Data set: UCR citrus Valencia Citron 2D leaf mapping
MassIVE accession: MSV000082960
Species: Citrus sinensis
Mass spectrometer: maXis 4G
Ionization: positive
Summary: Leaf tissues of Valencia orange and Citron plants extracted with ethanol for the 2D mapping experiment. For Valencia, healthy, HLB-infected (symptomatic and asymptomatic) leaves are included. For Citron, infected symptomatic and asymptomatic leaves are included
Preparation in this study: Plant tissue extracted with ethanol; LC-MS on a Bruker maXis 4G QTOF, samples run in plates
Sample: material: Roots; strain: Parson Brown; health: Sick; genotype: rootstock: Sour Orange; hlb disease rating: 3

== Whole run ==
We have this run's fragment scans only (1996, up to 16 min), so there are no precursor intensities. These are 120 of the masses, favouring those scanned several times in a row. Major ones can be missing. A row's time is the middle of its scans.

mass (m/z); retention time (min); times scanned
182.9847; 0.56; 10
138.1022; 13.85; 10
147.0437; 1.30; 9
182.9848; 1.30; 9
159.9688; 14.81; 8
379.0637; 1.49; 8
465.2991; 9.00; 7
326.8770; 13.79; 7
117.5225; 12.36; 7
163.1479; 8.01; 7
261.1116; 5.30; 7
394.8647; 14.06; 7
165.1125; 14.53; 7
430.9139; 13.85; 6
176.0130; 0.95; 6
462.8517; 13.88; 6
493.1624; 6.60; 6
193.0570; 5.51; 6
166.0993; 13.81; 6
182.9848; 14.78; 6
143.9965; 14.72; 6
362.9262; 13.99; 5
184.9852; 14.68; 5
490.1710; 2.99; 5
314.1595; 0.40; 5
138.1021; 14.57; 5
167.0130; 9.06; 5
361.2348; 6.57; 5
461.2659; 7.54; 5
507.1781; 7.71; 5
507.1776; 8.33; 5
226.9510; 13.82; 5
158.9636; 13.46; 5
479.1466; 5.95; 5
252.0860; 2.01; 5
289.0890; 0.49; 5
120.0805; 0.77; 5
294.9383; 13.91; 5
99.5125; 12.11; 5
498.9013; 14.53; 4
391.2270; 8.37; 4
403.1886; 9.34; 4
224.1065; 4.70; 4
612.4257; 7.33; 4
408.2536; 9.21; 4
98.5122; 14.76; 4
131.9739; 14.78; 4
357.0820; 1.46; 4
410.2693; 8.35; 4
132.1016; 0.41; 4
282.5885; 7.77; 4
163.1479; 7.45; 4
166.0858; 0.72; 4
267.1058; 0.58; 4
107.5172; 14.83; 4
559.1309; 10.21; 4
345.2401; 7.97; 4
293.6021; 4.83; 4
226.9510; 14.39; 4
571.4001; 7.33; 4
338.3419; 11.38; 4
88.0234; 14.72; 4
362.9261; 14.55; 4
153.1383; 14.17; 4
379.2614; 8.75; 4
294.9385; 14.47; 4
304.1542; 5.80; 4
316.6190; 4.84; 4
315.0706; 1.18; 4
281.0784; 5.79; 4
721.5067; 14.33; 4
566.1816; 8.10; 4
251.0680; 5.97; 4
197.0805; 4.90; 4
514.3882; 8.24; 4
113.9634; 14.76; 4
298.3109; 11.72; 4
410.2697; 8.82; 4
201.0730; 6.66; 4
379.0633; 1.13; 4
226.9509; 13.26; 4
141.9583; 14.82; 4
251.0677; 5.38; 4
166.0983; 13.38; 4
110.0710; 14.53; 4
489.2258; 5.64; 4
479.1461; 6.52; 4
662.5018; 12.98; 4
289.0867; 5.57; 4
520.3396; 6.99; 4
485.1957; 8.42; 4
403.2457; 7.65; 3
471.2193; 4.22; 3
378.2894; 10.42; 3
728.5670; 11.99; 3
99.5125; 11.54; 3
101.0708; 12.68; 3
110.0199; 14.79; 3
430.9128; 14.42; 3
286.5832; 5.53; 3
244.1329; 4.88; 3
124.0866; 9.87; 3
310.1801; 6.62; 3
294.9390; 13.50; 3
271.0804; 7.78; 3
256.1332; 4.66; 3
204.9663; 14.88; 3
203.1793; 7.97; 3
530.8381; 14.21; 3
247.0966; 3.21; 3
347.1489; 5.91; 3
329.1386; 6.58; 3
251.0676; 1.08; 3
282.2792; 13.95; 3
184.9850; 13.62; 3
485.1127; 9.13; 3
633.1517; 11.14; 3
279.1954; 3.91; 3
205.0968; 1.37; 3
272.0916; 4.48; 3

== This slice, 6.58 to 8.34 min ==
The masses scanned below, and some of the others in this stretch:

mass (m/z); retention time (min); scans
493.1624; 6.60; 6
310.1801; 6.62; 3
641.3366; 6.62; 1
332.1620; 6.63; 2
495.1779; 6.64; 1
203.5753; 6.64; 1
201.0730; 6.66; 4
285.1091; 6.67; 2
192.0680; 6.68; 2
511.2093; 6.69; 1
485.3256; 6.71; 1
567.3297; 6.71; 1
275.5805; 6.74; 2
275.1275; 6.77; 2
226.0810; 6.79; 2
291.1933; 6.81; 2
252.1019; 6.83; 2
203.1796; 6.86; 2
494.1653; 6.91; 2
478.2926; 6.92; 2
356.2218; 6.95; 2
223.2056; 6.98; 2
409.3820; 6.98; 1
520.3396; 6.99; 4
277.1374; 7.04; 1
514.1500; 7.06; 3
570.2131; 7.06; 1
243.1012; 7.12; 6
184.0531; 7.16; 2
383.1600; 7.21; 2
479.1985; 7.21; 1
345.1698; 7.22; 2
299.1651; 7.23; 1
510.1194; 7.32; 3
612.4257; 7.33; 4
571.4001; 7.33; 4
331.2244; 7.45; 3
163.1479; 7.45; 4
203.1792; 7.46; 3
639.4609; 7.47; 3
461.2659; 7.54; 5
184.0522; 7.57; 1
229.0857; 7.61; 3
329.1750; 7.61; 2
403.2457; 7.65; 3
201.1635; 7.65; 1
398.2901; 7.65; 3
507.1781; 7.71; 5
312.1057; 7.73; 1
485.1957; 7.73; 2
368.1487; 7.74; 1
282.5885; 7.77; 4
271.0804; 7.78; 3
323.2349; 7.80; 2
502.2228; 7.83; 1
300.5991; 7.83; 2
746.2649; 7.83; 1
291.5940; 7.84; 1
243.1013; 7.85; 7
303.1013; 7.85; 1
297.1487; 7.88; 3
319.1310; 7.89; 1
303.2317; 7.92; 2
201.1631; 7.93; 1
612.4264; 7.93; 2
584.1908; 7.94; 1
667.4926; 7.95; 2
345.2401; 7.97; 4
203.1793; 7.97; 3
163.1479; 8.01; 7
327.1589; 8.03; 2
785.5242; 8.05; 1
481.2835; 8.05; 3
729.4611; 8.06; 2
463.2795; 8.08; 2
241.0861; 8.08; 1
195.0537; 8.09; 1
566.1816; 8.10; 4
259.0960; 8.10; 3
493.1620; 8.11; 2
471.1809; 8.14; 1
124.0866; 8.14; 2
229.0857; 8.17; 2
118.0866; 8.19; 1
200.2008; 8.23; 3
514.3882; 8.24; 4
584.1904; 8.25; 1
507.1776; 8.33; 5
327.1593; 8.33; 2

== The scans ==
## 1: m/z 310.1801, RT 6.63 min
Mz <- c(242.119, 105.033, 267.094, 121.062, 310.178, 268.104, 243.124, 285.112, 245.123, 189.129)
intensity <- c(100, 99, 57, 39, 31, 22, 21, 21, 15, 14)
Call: The ion is C20H24NO2+.

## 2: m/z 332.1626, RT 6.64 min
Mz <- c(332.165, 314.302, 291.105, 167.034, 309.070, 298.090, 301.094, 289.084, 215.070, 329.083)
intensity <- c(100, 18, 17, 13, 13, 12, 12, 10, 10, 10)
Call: The ion is C20H23NNaO2+. This ion alone may not settle the call.

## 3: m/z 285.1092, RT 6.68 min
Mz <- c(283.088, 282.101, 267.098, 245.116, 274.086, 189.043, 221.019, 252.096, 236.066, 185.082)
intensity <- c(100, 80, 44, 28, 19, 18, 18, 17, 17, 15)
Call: Best ion formula, uncertain: C15H18NaO4+. Much of the strong signal is not assigned to this ion.

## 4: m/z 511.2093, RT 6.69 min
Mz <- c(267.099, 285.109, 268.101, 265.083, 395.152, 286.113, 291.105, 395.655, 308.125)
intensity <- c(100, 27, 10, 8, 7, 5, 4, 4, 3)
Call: Best ion formula, uncertain: C30H32NaO6+. Estimated probability 0.67.

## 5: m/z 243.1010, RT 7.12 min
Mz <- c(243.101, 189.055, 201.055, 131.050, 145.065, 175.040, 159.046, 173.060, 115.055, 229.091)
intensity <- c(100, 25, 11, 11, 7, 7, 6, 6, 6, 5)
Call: The ion is C15H15O3+. Estimated probability 0.98. Likely class: Coumarins and derivatives.
Fragment ions:
- 115.055 = C9H7+
- 131.050 = C9H7O+
- 145.065 = C10H9O+ (loss of C5H6O2)
- 173.060 = C11H9O2+ (loss of C4H6O)
- 175.040 = C10H7O3+ (loss of C5H8)
- 189.055 = C11H9O3+ (loss of C4H6)
- 201.055 = C12H9O3+ (loss of C3H6)
- 243.101 = precursor

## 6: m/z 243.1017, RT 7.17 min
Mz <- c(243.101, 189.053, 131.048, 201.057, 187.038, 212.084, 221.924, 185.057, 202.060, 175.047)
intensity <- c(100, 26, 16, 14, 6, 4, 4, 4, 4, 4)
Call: The ion is C15H15O3+. Estimated probability 0.99.
Candidates for C15H16O4 [M+H-H2O]+, with the chance of each:
- 0.13 Auraptenol, C=C(C)C(O)Cc1c(OC)ccc2ccc(=O)oc12
- 0.87 not listed
Fragment ions:
- 131.048 = C9H7O+
- 187.038 = C11H7O3+ (loss of C4H8)
- 189.053 = C11H9O3+ (loss of C4H6)
- 243.101 = precursor

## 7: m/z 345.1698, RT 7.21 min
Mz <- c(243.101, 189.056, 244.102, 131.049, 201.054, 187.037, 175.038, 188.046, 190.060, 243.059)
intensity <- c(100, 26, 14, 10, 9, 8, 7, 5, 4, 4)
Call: Likely formula C20H24O5 ([M+H]+, ion C20H25O5+). Estimated probability 0.93.
Candidates, with the chance of each:
- 0.07 COc1ccc2ccc(=O)oc2c1CC=C(C)COC(=O)CC(C)C as [M+H]+
- 0.04 COc1ccc2ccc(=O)oc2c1CC(OC(=O)CC(C)C)C(C)(C)O as [M+H-H2O]+
- 0.03 C=C(C)C(Cc1c(OC)ccc2ccc(=O)oc12)OC(=O)CC(C)C as [M+H]+ (in silico)
- 0.03 COc1ccc2ccc(=O)oc2c1C(COC(=O)CC(C)C)=C(C)C as [M+H]+
- 0.83 not listed
Fragment ions:
- 131.049 = C9H7O+
- 175.038 = C10H7O3+
- 187.037 = C11H7O3+
- 201.054 = C12H9O3+
- 243.101 = C15H15O3+

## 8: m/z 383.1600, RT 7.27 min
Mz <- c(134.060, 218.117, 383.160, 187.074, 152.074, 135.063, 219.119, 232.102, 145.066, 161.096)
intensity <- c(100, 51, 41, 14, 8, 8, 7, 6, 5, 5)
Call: Likely formula C21H22N2O5 ([M+H]+, ion C21H23N2O5+). Estimated probability 0.92.
Fragment ions:
- 134.060 = C8H8NO+
- 145.066 = C10H9O+
- 161.096 = C11H13O+
- 187.074 = C12H11O2+
- 218.117 = C13H16NO2+
- 383.160 = precursor

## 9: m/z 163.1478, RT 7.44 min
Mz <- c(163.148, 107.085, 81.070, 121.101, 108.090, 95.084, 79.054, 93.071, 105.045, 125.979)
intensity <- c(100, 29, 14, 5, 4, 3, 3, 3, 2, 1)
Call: The ion is C12H19+. Estimated probability 1.00.
Fragment ions:
- 79.054 = C6H7+ (loss of C6H12)
- 81.070 = C6H9+ (loss of C6H10)
- 93.071 = C7H9+ (loss of C5H10)
- 95.084 = C7H11+ (loss of C5H8)
- 107.085 = C8H11+ (loss of C4H8)
- 121.101 = C9H13+ (loss of C3H6)
- 163.148 = precursor

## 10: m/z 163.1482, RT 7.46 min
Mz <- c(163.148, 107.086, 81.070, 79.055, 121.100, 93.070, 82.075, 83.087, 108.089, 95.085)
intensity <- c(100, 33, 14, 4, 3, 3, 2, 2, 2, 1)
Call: The ion is C12H19+. Estimated probability 1.00.
Fragment ions:
- 79.055 = C6H7+ (loss of C6H12)
- 81.070 = C6H9+ (loss of C6H10)
- 93.070 = C7H9+ (loss of C5H10)
- 107.086 = C8H11+ (loss of C4H8)
- 121.100 = C9H13+ (loss of C3H6)
- 163.148 = precursor

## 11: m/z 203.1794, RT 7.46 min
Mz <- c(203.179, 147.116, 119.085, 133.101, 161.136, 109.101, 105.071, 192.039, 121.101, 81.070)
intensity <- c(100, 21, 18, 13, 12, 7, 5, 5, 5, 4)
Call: The ion is C15H23+. Estimated probability 1.00.
Fragment ions:
- 81.070 = C6H9+
- 105.071 = C8H9+ (loss of C7H14)
- 109.101 = C8H13+ (loss of C7H10)
- 119.085 = C9H11+ (loss of C6H12)
- 121.101 = C9H13+ (loss of C6H10)
- 133.101 = C10H13+ (loss of C5H10)
- 147.116 = C11H15+ (loss of C4H8)
- 203.179 = precursor

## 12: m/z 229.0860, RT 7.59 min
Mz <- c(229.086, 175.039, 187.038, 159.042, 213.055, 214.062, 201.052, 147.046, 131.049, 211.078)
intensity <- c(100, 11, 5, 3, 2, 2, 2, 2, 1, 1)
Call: The ion is C14H13O3+. Estimated probability 1.00.
Fragment ions:
- 131.049 = C9H7O+ (loss of C5H6O2)
- 175.039 = C10H7O3+ (loss of C4H6)
- 187.038 = C11H7O3+ (loss of C3H6)
- 213.055 = C13H9O3+ (loss of CH4)
- 229.086 = precursor

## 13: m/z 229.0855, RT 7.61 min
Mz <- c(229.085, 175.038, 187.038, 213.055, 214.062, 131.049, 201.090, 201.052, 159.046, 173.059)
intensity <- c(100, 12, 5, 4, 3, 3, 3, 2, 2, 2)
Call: The ion is C14H13O3+. Estimated probability 1.00.
Fragment ions:
- 131.049 = C9H7O+ (loss of C5H6O2)
- 173.059 = C11H9O2+ (loss of C3H4O)
- 175.038 = C10H7O3+ (loss of C4H6)
- 187.038 = C11H7O3+ (loss of C3H6)
- 201.090 = C13H13O2+ (loss of CO)
- 213.055 = C13H9O3+ (loss of CH4)
- 229.085 = precursor

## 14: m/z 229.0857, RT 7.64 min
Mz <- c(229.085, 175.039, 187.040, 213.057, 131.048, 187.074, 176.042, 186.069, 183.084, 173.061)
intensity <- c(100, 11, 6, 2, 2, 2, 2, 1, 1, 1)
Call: Likely formula C14H12O3 ([M+H]+, ion C14H13O3+). Estimated probability 0.95.
Candidates for C14H12O3 [M+H]+, with the chance of each:
- 0.19 Seselin, CC1(C)C=Cc2c(ccc3ccc(=O)oc23)O1
- 0.11 Xanthyletin, CC1(C)C=Cc2cc3ccc(=O)oc3cc2O1
- 0.70 not listed
Fragment ions:
- 131.048 = C9H7O+ (loss of C5H6O2)
- 173.061 = C11H9O2+ (loss of C3H4O)
- 175.039 = C10H7O3+ (loss of C4H6)
- 187.040 = C11H7O3+ (loss of C3H6)
- 187.074 = C12H11O2+ (loss of C2H2O)
- 229.085 = precursor

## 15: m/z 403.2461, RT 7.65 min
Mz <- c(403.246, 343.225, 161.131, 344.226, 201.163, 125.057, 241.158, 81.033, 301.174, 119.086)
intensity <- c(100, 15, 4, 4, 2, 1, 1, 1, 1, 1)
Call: Likely formula C22H36O5 ([M+Na]+, ion C22H36NaO5+). Estimated probability 0.98.
Fragment ions:
- 81.033 = C5H5O+
- 119.086 = C9H11+
- 125.057 = C5H10NaO2+
- 241.158 = C15H22NaO+
- 343.225 = C20H32NaO3+ (loss of C2H4O2)
- 403.246 = precursor

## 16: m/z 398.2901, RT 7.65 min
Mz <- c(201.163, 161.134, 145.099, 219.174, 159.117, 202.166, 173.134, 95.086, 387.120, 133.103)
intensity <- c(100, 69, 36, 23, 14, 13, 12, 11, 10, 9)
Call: Appears at about the same time as scan 15, and the two masses fit one molecule, C22H36O5, as [M+Na]+ there and [M+NH4]+ here. The ion is then C22H40NO5+.
Fragment ions:
- 95.086 = C7H11+
- 159.117 = C12H15+
- 161.134 = C12H17+
- 201.163 = C15H21+
- 219.174 = C15H23O+

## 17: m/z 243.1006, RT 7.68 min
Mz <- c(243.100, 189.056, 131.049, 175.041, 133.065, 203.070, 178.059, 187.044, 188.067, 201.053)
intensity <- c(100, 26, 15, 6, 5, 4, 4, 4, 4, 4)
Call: The ion is C15H15O3+. Estimated probability 0.92.
Candidates, with the chance of each:
- 0.12 Micromarin F, COc1ccc2ccc(=O)oc2c1CC=C(C)CO as [M+H-H2O]+
- 0.09 Auraptenol, C=C(C)C(O)Cc1c(OC)ccc2ccc(=O)oc12 as [M+H-H2O]+
- 0.04 Meranzin, COc1ccc2ccc(=O)oc2c1CC(O)C(C)(C)O as [M+H-2H2O]+
- 0.75 not listed
Fragment ions:
- 131.049 = C9H7O+
- 133.065 = C9H9O+
- 189.056 = C11H9O3+ (loss of C4H6)
- 201.053 = C12H9O3+ (loss of C3H6)
- 203.070 = C12H11O3+ (loss of C3H4)
- 243.100 = precursor

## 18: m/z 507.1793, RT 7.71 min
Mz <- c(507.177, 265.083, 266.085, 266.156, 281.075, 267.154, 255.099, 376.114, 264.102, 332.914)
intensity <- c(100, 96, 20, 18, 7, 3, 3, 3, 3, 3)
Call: The ion is C30H28NaO6+. This ion alone may not settle the call. Estimated probability 0.92.

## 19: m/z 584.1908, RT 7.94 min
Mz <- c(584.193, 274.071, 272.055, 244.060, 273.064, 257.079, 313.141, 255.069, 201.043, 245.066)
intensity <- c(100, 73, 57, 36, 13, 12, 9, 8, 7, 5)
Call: The ion is C33H30NO9+. Estimated probability 0.92.
Fragment ions:
- 244.060 = C13H10NO4+
- 255.069 = C8H15O9+
- 257.079 = C15H13O4+
- 272.055 = C14H10NO5+
- 274.071 = C14H12NO5+
- 313.141 = C19H21O4+
- 584.193 = precursor

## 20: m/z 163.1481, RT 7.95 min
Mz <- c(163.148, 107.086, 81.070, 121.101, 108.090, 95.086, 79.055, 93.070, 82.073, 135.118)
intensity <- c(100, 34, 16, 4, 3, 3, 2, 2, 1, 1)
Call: The ion is C12H19+. Estimated probability 1.00.
Fragment ions:
- 79.055 = C6H7+ (loss of C6H12)
- 81.070 = C6H9+ (loss of C6H10)
- 93.070 = C7H9+ (loss of C5H10)
- 95.086 = C7H11+ (loss of C5H8)
- 107.086 = C8H11+ (loss of C4H8)
- 121.101 = C9H13+ (loss of C3H6)
- 163.148 = precursor

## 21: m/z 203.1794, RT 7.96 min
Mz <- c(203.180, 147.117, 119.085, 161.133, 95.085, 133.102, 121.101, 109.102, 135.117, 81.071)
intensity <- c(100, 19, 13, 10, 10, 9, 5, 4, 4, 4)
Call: The ion is C15H23+. Estimated probability 1.00.
Fragment ions:
- 81.071 = C6H9+
- 95.085 = C7H11+
- 109.102 = C8H13+ (loss of C7H10)
- 119.085 = C9H11+ (loss of C6H12)
- 121.101 = C9H13+ (loss of C6H10)
- 133.102 = C10H13+ (loss of C5H10)
- 135.117 = C10H15+ (loss of C5H8)
- 147.117 = C11H15+ (loss of C4H8)
- 161.133 = C12H17+ (loss of C3H6)
- 203.180 = precursor

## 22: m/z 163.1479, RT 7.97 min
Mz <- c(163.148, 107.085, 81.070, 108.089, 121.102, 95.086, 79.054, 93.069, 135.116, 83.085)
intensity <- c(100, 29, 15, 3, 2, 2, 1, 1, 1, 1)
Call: The ion is C12H19+. Estimated probability 1.00.
Fragment ions:
- 79.054 = C6H7+ (loss of C6H12)
- 81.070 = C6H9+ (loss of C6H10)
- 93.069 = C7H9+ (loss of C5H10)
- 95.086 = C7H11+ (loss of C5H8)
- 107.085 = C8H11+ (loss of C4H8)
- 121.102 = C9H13+ (loss of C3H6)
- 135.116 = C10H15+ (loss of C2H4)
- 163.148 = precursor

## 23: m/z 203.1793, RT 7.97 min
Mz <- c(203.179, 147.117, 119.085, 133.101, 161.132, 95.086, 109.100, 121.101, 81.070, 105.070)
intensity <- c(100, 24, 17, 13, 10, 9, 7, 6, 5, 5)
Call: The ion is C15H23+. Estimated probability 1.00.
Fragment ions:
- 81.070 = C6H9+
- 95.086 = C7H11+
- 105.070 = C8H9+ (loss of C7H14)
- 109.100 = C8H13+ (loss of C7H10)
- 119.085 = C9H11+ (loss of C6H12)
- 121.101 = C9H13+ (loss of C6H10)
- 133.101 = C10H13+ (loss of C5H10)
- 147.117 = C11H15+ (loss of C4H8)
- 161.132 = C12H17+ (loss of C3H6)
- 203.179 = precursor

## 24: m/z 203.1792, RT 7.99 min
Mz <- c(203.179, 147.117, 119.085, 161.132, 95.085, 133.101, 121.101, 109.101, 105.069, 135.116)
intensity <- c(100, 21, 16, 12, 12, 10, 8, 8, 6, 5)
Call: The ion is C15H23+. Estimated probability 1.00.
Fragment ions:
- 95.085 = C7H11+
- 105.069 = C8H9+ (loss of C7H14)
- 109.101 = C8H13+ (loss of C7H10)
- 119.085 = C9H11+ (loss of C6H12)
- 121.101 = C9H13+ (loss of C6H10)
- 133.101 = C10H13+ (loss of C5H10)
- 135.116 = C10H15+ (loss of C5H8)
- 147.117 = C11H15+ (loss of C4H8)
- 161.132 = C12H17+ (loss of C3H6)
- 203.179 = precursor

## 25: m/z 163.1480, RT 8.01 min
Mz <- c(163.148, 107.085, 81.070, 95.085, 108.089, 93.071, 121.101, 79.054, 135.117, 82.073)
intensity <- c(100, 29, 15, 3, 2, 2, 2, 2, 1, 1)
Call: The ion is C12H19+. Estimated probability 1.00.
Fragment ions:
- 79.054 = C6H7+ (loss of C6H12)
- 81.070 = C6H9+ (loss of C6H10)
- 93.071 = C7H9+ (loss of C5H10)
- 95.085 = C7H11+ (loss of C5H8)
- 107.085 = C8H11+ (loss of C4H8)
- 121.101 = C9H13+ (loss of C3H6)
- 135.117 = C10H15+ (loss of C2H4)
- 163.148 = precursor

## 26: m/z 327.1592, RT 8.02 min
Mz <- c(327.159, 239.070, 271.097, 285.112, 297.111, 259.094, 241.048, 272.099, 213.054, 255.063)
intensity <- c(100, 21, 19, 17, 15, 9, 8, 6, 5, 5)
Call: Likely formula C20H22O4 ([M+H]+, ion C20H23O4+). Estimated probability 0.97.
Candidates for C20H22O4 [M+H]+, with the chance of each:
- 0.17 Dentatin, C=CC(C)(C)c1c2c(c(OC)c3ccc(=O)oc13)C=CC(C)(C)O2
- 0.17 C=CC(C)(C)c1c(OC)c2c(c3ccc(=O)oc13)OC(C)(C)C=C2
- 0.66 not listed
Fragment ions:
- 213.054 = C13H9O3+
- 239.070 = C15H11O3+ (loss of C5H12O)
- 241.048 = C14H9O4+ (loss of C6H14)
- 255.063 = C15H11O4+ (loss of C5H12)
- 259.094 = C15H15O4+ (loss of C5H8)
- 271.097 = C16H15O4+ (loss of C4H8)
- 285.112 = C17H17O4+ (loss of C3H6)
- 297.111 = C18H17O4+ (loss of C2H6)
- 327.159 = precursor

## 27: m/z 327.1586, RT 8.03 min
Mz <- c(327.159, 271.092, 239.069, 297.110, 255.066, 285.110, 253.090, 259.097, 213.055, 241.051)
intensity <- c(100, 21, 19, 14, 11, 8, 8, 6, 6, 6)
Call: Likely formula C20H22O4 ([M+H]+, ion C20H23O4+). Estimated probability 0.96.
Candidates for C20H22O4 [M+H]+, with the chance of each:
- 0.17 Dentatin, C=CC(C)(C)c1c2c(c(OC)c3ccc(=O)oc13)C=CC(C)(C)O2
- 0.17 C=CC(C)(C)c1c(OC)c2c(c3ccc(=O)oc13)OC(C)(C)C=C2
- 0.66 not listed
Fragment ions:
- 213.055 = C13H9O3+
- 239.069 = C15H11O3+ (loss of C5H12O)
- 241.051 = C14H9O4+ (loss of C6H14)
- 255.066 = C15H11O4+ (loss of C5H12)
- 259.097 = C15H15O4+ (loss of C5H8)
- 285.110 = C17H17O4+ (loss of C3H6)
- 297.110 = C18H17O4+ (loss of C2H6)
- 327.159 = precursor

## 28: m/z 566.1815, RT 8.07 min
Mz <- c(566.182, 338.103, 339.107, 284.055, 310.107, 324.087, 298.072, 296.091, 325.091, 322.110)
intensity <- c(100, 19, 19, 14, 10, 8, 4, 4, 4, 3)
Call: Likely formula C33H27NO8 ([M+H]+, ion C33H28NO8+). Estimated probability 0.96. Likely class: Quinolines and derivatives.
Fragment ions:
- 284.055 = C15H10NO5+
- 296.091 = C17H14NO4+
- 298.072 = C16H12NO5+
- 310.107 = C18H16NO4+
- 322.110 = C19H16NO4+
- 324.087 = C18H14NO5+
- 338.103 = C19H16NO5+
- 339.107 = C16H19O8+
- 566.182 = precursor

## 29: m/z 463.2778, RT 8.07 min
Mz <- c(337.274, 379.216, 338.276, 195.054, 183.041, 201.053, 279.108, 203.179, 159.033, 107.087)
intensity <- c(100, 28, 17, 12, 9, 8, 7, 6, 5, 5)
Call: Likely formula C23H43O7P ([M+H]+, ion C23H44O7P+). A better scan would help confirm this. Estimated probability 0.91.
Candidates for C23H43O7P [M+H]+, with the chance of each:
- 0.45 CCCCCC=CCC=CCCCCCCCC(=O)OCC(O)COP(=O)(O)OCC
- 0.04 CCCCCC=CCC=CCCCCCCCC(=O)OCC(O)COP(=O)(OC)OC (in silico)
- 0.03 CCCCCC=CCC=CCCCCCCCC(=O)OC(CO)COP(=O)(O)OCC (in silico)
- 0.48 not listed
Fragment ions:
- 107.087 = C8H11+
- 183.041 = C5H12O5P+
- 203.179 = C15H23+
- 337.274 = C21H37O3+

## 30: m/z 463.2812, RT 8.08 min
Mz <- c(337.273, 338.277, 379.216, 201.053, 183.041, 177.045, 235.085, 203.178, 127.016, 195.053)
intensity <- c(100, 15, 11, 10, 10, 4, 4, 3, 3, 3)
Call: Likely formula C23H43O7P ([M+H]+, ion C23H44O7P+). Estimated probability 0.94. Likely class: Glycerophospholipids.
Candidates for C23H43O7P [M+H]+, with the chance of each:
- 0.50 CCCCCC=CCC=CCCCCCCCC(=O)OCC(O)COP(=O)(O)OCC
- 0.04 CCCCCC=CCC=CCCCCCCCC(=O)OCC(O)COP(=O)(OC)OC (in silico)
- 0.03 CCCCCC=CCC=CCCCCCCCC(=O)OC(CO)COP(=O)(O)OCC (in silico)
- 0.43 not listed
Fragment ions:
- 183.041 = C5H12O5P+
- 337.273 = C21H37O3+

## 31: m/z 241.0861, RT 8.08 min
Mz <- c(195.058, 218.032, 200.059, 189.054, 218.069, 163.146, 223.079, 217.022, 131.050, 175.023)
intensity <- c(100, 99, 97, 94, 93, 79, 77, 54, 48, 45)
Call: Best ion formula, uncertain: C15H13O3+. Much of the strong signal is not assigned to this ion.

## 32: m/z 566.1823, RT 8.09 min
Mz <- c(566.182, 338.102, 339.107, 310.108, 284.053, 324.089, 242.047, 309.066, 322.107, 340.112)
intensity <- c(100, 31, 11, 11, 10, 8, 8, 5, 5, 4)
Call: Likely formula C33H27NO8 ([M+H]+, ion C33H28NO8+). Estimated probability 0.95. Likely class: Quinolines and derivatives.
Fragment ions:
- 242.047 = C13H8NO4+
- 284.053 = C15H10NO5+
- 310.108 = C18H16NO4+
- 322.107 = C19H16NO4+
- 324.089 = C18H14NO5+
- 338.102 = C19H16NO5+
- 566.182 = precursor

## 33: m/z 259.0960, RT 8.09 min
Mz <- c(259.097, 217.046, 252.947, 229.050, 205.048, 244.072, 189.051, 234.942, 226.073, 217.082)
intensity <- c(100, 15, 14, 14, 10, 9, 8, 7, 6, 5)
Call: The ion is C15H15O4+.

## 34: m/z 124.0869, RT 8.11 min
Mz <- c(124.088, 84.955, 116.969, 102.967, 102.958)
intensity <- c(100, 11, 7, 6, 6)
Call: The ion is C6H10N3+. A better scan would help confirm this.

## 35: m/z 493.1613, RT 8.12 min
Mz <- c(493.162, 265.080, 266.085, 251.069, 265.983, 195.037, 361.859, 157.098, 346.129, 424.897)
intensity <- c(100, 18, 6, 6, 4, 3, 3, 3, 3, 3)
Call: Best ion formula, uncertain: C29H26NaO6+. A better scan would help confirm this.

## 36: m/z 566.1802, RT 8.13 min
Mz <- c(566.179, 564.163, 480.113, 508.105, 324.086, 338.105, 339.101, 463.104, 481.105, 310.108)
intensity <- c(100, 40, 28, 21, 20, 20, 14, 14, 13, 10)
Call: The ion is C33H28NO8+. A better scan would help confirm this.

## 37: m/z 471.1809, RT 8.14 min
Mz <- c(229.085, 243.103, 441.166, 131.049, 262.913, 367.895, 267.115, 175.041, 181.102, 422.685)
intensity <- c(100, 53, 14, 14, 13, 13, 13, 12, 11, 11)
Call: Likely formula C29H26O6 ([M+H]+, ion C29H27O6+). A better scan would help confirm this. Estimated probability 0.71.
Fragment ions:
- 131.049 = C9H7O+
- 181.102 = C14H13+
- 229.085 = C14H13O3+
- 243.103 = C15H15O3+
- 267.115 = C21H15+
- 441.166 = C28H25O5+ (loss of CH2O)

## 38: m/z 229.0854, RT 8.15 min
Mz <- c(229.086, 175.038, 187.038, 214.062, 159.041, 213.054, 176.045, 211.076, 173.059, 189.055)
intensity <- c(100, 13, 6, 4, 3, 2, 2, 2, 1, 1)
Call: Likely formula C14H12O3 ([M+H]+, ion C14H13O3+). Estimated probability 0.95.
Candidates for C14H12O3 [M+H]+, with the chance of each:
- 0.19 Seselin, CC1(C)C=Cc2c(ccc3ccc(=O)oc23)O1
- 0.11 Xanthyletin, CC1(C)C=Cc2cc3ccc(=O)oc3cc2O1
- 0.70 not listed
Fragment ions:
- 173.059 = C11H9O2+ (loss of C3H4O)
- 175.038 = C10H7O3+ (loss of C4H6)
- 187.038 = C11H7O3+ (loss of C3H6)
- 189.055 = C11H9O3+ (loss of C3H4)
- 211.076 = C14H11O2+ (loss of H2O)
- 213.054 = C13H9O3+ (loss of CH4)
- 229.086 = precursor

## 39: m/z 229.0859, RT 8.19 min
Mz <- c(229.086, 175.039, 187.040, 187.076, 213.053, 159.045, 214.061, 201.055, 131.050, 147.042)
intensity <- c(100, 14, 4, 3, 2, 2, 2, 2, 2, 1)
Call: The ion is C14H13O3+. Estimated probability 1.00.
Fragment ions:
- 131.050 = C9H7O+ (loss of C5H6O2)
- 159.045 = C10H7O2+ (loss of C4H6O)
- 175.039 = C10H7O3+ (loss of C4H6)
- 187.040 = C11H7O3+ (loss of C3H6)
- 187.076 = C12H11O2+ (loss of C2H2O)
- 201.055 = C12H9O3+ (loss of C2H4)
- 213.053 = C13H9O3+ (loss of CH4)
- 229.086 = precursor

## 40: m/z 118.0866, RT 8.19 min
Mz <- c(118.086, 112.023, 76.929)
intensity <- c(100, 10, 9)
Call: The ion is C5H12NO2+.

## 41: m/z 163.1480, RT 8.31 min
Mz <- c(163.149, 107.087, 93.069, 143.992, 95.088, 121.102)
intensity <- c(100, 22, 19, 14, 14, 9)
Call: The ion is C12H19+. Estimated probability 1.00.
Fragment ions:
- 93.069 = C7H9+ (loss of C5H10)
- 107.087 = C8H11+ (loss of C4H8)
- 121.102 = C9H13+ (loss of C3H6)
- 163.149 = precursor

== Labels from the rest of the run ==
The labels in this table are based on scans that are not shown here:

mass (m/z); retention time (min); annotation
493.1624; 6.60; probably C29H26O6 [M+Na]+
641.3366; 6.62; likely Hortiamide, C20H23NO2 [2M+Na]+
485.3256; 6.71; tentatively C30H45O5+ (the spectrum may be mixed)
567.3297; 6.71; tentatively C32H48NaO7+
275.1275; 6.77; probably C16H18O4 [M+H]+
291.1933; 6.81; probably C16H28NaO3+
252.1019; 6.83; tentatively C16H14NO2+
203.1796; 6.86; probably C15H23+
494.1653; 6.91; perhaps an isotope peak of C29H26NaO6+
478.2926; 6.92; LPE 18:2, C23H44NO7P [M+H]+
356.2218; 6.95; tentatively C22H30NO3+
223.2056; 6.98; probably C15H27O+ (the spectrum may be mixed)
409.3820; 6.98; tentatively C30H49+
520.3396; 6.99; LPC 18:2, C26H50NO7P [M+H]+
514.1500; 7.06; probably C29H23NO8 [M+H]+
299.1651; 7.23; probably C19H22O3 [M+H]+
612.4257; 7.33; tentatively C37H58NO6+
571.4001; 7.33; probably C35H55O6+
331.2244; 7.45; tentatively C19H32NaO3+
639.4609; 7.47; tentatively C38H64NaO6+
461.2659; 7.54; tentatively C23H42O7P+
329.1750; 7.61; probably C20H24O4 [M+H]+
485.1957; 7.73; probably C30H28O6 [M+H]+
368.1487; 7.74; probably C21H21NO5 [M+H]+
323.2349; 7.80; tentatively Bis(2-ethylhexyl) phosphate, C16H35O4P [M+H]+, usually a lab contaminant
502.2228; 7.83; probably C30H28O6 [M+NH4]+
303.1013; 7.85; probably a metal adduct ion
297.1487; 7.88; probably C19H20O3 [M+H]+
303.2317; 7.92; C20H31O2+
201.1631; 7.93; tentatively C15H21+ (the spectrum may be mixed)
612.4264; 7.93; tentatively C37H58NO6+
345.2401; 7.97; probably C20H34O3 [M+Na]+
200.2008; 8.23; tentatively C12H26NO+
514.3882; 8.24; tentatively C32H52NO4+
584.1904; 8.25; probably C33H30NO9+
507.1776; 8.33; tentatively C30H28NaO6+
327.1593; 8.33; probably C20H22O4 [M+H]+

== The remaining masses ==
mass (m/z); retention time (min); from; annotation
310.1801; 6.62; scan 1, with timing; probably [M+H]+ of the molecule that gives 641.3366 (likely Hortiamide)
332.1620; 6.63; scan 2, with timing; probably [M+Na]+ of the molecule that gives 641.3366 (likely Hortiamide)
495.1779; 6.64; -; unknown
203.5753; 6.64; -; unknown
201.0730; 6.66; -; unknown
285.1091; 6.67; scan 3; tentatively C15H18NaO4+ (the spectrum may be mixed)
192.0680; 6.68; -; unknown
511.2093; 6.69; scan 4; tentatively C30H32NaO6+
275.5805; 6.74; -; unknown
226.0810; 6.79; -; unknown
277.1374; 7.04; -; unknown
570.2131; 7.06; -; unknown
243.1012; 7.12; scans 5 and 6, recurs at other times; C15H15O3+ (perhaps background, or a peak's tail)
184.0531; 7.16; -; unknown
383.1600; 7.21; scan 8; probably C21H22N2O5 [M+H]+
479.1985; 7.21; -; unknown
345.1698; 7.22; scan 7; probably C20H24O5 [M+H]+
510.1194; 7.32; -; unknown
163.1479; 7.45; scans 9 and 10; C12H19+
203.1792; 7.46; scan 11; C15H23+
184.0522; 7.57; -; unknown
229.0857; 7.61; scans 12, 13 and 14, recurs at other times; probably C14H12O3 [M+H]+ (perhaps background, or a peak's tail)
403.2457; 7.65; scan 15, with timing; probably [M+Na]+ of the molecule that gives 398.2901 (C22H36O5)
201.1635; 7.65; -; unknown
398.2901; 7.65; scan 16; probably C22H36O5 [M+NH4]+
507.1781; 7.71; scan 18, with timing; probably [M+Na]+ of the molecule that gives 485.1957 (C30H28O6)
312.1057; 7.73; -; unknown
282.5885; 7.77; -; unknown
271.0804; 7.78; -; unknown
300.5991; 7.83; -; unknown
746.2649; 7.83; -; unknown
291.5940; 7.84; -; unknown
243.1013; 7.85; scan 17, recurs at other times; C15H15O3+ (perhaps background, or a peak's tail)
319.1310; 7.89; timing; probably [M+Na]+ of the molecule that gives 297.1487 (C19H20O3)
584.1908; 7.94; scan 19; C33H30NO9+
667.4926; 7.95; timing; probably [2M+Na]+ of the molecule that gives 345.2401 (C20H34O3)
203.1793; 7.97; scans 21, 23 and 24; C15H23+
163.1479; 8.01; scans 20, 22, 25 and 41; C12H19+
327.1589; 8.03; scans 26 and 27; probably C20H22O4 [M+H]+
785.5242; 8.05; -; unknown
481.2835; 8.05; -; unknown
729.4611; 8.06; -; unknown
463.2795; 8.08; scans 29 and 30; probably C23H43O7P [M+H]+
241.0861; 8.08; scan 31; tentatively C15H13O3+ (the spectrum may be mixed)
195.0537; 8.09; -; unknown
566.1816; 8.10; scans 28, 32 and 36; probably C33H27NO8 [M+H]+
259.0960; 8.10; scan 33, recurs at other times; probably C15H15O4+ (perhaps background, or a peak's tail)
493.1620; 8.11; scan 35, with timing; probably [M+Na]+ of the molecule that gives 471.1809 (C29H26O6)
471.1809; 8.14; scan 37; probably C29H26O6 [M+H]+
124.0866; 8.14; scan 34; probably C6H10N3+
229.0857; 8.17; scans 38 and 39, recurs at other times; probably C14H12O3 [M+H]+ (perhaps background, or a peak's tail)
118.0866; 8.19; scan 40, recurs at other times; probably C5H12NO2+ (perhaps background, or a peak's tail)

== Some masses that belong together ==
- At 6.62 min, 3 masses probably come from one molecule, likely Hortiamide (C20H23NO2): 641.3366 [2M+Na]+, 310.1801 [M+H]+ and 332.1620 [M+Na]+.
- At 7.65 min, 2 masses probably come from one molecule, C22H36O5: 398.2901 [M+NH4]+ and 403.2457 [M+Na]+.
- At 7.73 min, 2 masses probably come from one molecule, C30H28O6: 485.1957 [M+H]+ and 507.1781 [M+Na]+.
- At 7.88 min, 2 masses probably come from one molecule, C19H20O3: 297.1487 [M+H]+ and 319.1310 [M+Na]+.
- At 7.97 min, 2 masses probably come from one molecule, C20H34O3: 345.2401 [M+Na]+ and 667.4926 [2M+Na]+.
- At 8.14 min, 2 masses probably come from one molecule, C29H26O6: 471.1809 [M+H]+ and 493.1620 [M+Na]+.